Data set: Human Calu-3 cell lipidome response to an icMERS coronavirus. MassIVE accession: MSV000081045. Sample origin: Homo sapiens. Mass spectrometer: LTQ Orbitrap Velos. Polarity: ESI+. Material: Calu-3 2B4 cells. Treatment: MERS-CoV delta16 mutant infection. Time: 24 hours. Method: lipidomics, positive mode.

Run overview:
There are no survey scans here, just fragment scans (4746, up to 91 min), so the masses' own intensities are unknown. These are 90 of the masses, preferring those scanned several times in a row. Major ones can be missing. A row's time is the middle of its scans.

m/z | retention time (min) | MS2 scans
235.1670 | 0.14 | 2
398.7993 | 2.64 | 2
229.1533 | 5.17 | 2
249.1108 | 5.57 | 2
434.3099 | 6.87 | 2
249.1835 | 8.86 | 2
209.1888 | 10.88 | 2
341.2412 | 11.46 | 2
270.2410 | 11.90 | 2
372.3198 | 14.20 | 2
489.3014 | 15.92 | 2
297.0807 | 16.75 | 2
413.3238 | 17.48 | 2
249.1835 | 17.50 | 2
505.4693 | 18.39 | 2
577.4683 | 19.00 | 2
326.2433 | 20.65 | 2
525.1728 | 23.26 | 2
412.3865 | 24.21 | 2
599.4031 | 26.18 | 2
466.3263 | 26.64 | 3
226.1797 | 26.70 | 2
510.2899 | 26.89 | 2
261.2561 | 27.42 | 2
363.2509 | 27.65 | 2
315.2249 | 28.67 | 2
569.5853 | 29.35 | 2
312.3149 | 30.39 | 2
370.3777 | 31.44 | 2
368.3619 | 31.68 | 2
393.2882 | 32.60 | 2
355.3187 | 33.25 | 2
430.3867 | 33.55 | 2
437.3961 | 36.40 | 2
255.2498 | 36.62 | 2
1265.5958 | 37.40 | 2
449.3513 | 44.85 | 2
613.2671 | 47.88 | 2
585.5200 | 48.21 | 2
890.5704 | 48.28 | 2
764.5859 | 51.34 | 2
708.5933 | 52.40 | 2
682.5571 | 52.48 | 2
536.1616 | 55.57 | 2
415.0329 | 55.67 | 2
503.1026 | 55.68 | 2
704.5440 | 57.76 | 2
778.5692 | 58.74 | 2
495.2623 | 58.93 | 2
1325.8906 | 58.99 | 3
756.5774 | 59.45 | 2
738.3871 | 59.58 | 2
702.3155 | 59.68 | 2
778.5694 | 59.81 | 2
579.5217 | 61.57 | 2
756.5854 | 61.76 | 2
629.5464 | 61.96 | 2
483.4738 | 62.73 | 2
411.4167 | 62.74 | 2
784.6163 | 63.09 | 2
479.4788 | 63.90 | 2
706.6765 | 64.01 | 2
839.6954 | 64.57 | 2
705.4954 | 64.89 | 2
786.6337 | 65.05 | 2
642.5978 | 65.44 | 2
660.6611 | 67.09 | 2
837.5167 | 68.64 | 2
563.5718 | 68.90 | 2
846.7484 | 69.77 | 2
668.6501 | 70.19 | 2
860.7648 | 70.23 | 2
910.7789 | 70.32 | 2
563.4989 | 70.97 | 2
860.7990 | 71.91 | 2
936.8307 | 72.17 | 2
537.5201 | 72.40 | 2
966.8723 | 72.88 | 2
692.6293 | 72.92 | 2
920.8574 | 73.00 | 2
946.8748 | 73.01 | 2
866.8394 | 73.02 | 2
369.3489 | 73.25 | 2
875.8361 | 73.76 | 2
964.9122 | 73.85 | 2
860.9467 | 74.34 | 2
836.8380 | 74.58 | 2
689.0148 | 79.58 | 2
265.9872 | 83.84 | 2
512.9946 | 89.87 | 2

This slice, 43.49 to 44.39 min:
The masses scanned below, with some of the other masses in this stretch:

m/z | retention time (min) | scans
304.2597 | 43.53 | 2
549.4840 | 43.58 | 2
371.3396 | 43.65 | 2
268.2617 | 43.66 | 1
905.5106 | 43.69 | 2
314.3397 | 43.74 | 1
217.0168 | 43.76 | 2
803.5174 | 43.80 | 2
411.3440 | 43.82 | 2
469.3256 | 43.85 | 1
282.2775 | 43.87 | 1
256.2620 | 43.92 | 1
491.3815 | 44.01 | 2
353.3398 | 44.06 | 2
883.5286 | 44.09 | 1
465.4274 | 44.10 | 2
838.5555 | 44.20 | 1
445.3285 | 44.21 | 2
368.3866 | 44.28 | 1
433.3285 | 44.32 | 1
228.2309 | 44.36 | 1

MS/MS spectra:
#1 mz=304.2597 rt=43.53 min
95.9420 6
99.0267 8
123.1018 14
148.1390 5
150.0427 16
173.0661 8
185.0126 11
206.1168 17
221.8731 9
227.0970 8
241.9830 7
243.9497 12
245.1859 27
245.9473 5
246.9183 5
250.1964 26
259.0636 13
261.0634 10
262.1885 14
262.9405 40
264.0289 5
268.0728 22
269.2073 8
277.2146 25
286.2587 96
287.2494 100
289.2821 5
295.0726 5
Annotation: Ion formula C18H35NNaO+; adduct and structure open. This ion alone may not settle the call. Much of the strong signal is not assigned to this ion.

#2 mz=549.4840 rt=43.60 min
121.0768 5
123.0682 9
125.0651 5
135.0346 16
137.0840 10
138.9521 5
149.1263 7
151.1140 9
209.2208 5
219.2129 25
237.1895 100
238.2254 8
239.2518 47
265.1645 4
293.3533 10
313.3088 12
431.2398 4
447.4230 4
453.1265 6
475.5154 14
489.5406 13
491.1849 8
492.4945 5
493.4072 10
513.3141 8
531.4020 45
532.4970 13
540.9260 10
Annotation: Ion formula C35H65O4+; adduct and structure open. A better scan would help confirm this.

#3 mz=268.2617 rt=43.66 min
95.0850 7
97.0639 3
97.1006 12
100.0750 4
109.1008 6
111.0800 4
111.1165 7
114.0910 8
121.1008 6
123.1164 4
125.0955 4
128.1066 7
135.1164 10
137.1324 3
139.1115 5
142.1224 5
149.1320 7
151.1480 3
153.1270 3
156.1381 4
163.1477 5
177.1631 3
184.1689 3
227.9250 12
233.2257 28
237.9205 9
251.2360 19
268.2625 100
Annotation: Probably FA 17:1 amide, C17H33NO, as [M+H]+.
Peaks:
  m/z 95.0850 C7H11+
  m/z 97.0639 C6H9O+
  m/z 97.1006 C7H13+
  m/z 100.0750 C5H10NO+
  m/z 109.1008 C8H13+
  m/z 111.0800 C7H11O+
  m/z 111.1165 C8H15+
  m/z 114.0910 C6H12NO+
  m/z 121.1008 C9H13+
  m/z 123.1164 C9H15+
  m/z 125.0955 C8H13O+
  m/z 128.1066 C7H14NO+
  m/z 135.1164 C10H15+
  m/z 137.1324 C10H17+
  m/z 139.1115 C9H15O+
  m/z 142.1224 C8H16NO+
  m/z 151.1480 C11H19+
  m/z 153.1270 C10H17O+
  m/z 156.1381 C9H18NO+
  m/z 184.1689 C11H22NO+
  m/z 233.2257 C17H29+
  m/z 251.2360 C17H31O+
  m/z 268.2625 C17H34NO+ precursor

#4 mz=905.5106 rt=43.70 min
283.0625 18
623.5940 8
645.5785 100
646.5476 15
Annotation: [M+Na]+ of PI 38:6, C47H79O13P. A better scan would help confirm this.
Peaks:
  m/z 283.0625 C7H16NaO10+
  m/z 645.5785 C42H77O4+

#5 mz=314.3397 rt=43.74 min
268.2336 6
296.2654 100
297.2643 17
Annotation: Best ion formula, uncertain: C20H44NO+. A better scan would help confirm this.

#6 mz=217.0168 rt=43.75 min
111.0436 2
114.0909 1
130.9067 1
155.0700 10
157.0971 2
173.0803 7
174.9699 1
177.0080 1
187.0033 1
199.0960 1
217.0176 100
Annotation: Fragments with one fitting formula: 111.0436 C6H7O2+. No confident formula. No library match.

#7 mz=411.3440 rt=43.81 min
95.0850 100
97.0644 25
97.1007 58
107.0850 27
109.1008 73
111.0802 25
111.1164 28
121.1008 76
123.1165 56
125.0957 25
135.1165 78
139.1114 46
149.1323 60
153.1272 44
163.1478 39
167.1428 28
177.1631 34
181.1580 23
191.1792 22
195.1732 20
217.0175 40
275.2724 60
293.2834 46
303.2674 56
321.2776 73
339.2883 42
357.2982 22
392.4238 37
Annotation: Best ion formula, uncertain: C25H47O4+.
Peaks:
  m/z 95.0850 C7H11+
  m/z 97.0644 C6H9O+
  m/z 97.1007 C7H13+
  m/z 107.0850 C8H11+
  m/z 109.1008 C8H13+
  m/z 111.0802 C7H11O+
  m/z 111.1164 C8H15+
  m/z 121.1008 C9H13+
  m/z 123.1165 C9H15+
  m/z 125.0957 C8H13O+
  m/z 135.1165 C10H15+
  m/z 139.1114 C9H15O+
  m/z 149.1323 C11H17+
  m/z 153.1272 C10H17O+
  m/z 163.1478 C12H19+
  m/z 167.1428 C11H19O+
  m/z 177.1631 C13H21+
  m/z 181.1580 C12H21O+
  m/z 191.1792 C14H23+
  m/z 195.1732 C13H23O+
  m/z 275.2724 C20H35+
  m/z 293.2834 C20H37O+
  m/z 321.2776 C21H37O2+
  m/z 339.2883 C21H39O3+
  m/z 357.2982 C21H41O4+

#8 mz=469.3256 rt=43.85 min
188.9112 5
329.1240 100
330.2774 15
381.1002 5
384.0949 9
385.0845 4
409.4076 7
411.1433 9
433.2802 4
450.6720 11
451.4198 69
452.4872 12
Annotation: Best ion formula, uncertain: C28H46NaO4+. A better scan would help confirm this.

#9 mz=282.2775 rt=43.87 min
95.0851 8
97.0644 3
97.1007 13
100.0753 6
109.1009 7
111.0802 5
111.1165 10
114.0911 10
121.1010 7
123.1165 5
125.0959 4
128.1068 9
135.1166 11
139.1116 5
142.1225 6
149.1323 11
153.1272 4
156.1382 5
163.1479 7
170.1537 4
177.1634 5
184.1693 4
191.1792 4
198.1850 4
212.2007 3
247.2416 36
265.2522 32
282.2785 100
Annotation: A weak lead: FA 18:1 amide, C18H35NO, [M+H]+.
Peaks:
  m/z 95.0851 C7H11+
  m/z 97.0644 C6H9O+
  m/z 97.1007 C7H13+
  m/z 100.0753 C5H10NO+
  m/z 109.1009 C8H13+
  m/z 111.0802 C7H11O+
  m/z 111.1165 C8H15+
  m/z 114.0911 C6H12NO+
  m/z 121.1010 C9H13+
  m/z 123.1165 C9H15+
  m/z 125.0959 C8H13O+
  m/z 128.1068 C7H14NO+
  m/z 135.1166 C10H15+
  m/z 139.1116 C9H15O+
  m/z 142.1225 C8H16NO+
  m/z 149.1323 C11H17+
  m/z 153.1272 C10H17O+
  m/z 156.1382 C9H18NO+
  m/z 170.1537 C10H20NO+
  m/z 184.1693 C11H22NO+
  m/z 198.1850 C12H24NO+
  m/z 212.2007 C13H26NO+
  m/z 247.2416 C18H31+
  m/z 265.2522 C18H33O+
  m/z 282.2785 C18H36NO+ precursor

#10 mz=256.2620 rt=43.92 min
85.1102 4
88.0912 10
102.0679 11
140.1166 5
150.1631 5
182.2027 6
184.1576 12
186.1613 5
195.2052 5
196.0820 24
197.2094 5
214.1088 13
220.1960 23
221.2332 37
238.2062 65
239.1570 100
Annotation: Best ion formula, uncertain: C16H34NO+. A better scan would help confirm this. Much of the strong signal is not assigned to this ion.

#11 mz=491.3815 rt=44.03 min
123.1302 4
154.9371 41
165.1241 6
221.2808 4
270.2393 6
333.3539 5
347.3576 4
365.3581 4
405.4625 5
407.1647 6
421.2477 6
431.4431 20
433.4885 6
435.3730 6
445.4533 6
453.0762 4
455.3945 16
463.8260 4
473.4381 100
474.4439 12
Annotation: Best ion formula, uncertain: C29H51N2O4+. A better scan would help confirm this. Much of the strong signal is not assigned to this ion.

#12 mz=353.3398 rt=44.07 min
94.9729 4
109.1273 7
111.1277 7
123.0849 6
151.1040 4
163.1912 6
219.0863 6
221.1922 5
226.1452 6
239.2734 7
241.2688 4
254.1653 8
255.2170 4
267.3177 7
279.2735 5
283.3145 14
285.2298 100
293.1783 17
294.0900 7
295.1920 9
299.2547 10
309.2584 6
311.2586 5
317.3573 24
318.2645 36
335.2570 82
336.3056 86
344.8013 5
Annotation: Best ion formula, uncertain: C23H45O2+. A better scan would help confirm this. Much of the strong signal is not assigned to this ion.

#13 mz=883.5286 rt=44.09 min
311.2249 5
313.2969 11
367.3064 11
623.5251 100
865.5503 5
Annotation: Probably PI 38:6, C47H79O13P, as [M+H]+. A better scan would help confirm this.
Peaks:
  m/z 623.5251 C38H71O6+

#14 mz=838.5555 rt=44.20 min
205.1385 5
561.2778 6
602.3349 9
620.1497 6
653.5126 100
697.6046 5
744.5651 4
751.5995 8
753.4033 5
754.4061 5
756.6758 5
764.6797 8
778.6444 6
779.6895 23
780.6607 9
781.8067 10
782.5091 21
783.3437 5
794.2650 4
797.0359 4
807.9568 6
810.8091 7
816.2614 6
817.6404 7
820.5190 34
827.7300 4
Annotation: Best ion formula, uncertain: C46H81NO10P+.

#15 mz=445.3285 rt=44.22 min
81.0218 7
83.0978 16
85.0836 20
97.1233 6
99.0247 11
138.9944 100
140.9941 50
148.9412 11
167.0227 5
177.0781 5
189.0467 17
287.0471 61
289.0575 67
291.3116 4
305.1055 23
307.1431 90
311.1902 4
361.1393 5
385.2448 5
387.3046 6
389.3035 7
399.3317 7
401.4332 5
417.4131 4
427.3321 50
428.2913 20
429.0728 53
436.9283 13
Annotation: Best ion formula, uncertain: C28H45O4+. A better scan would help confirm this. Much of the strong signal is not assigned to this ion.

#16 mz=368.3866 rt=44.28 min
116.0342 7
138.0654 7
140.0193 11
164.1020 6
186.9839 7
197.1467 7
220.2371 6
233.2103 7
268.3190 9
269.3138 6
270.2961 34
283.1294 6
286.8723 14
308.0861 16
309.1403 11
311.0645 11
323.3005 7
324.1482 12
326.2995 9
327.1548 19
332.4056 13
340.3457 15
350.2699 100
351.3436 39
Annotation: Best ion formula, uncertain: C24H50NO+. A better scan would help confirm this.

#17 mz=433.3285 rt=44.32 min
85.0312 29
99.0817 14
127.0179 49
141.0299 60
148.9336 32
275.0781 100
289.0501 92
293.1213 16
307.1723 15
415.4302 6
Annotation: Best ion formula, uncertain: C27H45O4+. A better scan would help confirm this. Much of the strong signal is not assigned to this ion.

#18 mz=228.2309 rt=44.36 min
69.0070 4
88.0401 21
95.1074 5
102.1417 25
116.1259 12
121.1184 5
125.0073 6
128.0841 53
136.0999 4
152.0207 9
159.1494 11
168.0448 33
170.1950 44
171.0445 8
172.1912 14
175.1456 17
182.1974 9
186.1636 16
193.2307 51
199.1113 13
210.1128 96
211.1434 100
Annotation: Best ion formula, uncertain: C14H30NO+. A better scan would help confirm this. Much of the strong signal is not assigned to this ion.

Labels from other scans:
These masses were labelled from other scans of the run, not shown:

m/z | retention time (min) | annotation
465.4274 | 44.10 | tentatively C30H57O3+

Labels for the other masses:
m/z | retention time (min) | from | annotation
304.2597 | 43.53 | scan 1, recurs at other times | probably C18H35NNaO+ (the spectrum may be mixed) (perhaps background, or a peak's tail)
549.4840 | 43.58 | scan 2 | probably C35H65O4+
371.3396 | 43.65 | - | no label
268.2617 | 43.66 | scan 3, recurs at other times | likely FA 17:1 amide, C17H33NO [M+H]+, usually a lab contaminant (perhaps background, or a peak's tail)
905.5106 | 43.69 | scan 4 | likely PI 38:6, C47H79O13P [M+Na]+
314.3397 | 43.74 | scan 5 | tentatively C20H44NO+
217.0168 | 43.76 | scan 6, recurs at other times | no label (perhaps background, or a peak's tail)
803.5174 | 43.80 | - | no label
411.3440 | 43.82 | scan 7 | tentatively C25H47O4+
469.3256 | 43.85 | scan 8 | tentatively C28H46NaO4+
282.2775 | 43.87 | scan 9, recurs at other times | tentatively FA 18:1 amide, C18H35NO [M+H]+, usually a lab contaminant (perhaps background, or a peak's tail)
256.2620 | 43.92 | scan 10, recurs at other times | tentatively C16H34NO+ (the spectrum may be mixed) (perhaps background, or a peak's tail)
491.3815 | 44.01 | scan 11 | tentatively C29H51N2O4+ (the spectrum may be mixed)
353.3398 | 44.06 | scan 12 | tentatively C23H45O2+ (the spectrum may be mixed)
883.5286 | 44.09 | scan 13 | likely PI 38:6, C47H79O13P [M+H]+
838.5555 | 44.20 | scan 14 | tentatively C46H81NO10P+
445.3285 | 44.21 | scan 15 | tentatively C28H45O4+ (the spectrum may be mixed)
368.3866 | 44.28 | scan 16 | tentatively C24H50NO+
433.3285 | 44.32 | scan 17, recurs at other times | tentatively C27H45O4+ (the spectrum may be mixed) (perhaps background, or a peak's tail)
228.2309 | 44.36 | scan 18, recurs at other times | tentatively C14H30NO+ (the spectrum may be mixed) (perhaps background, or a peak's tail)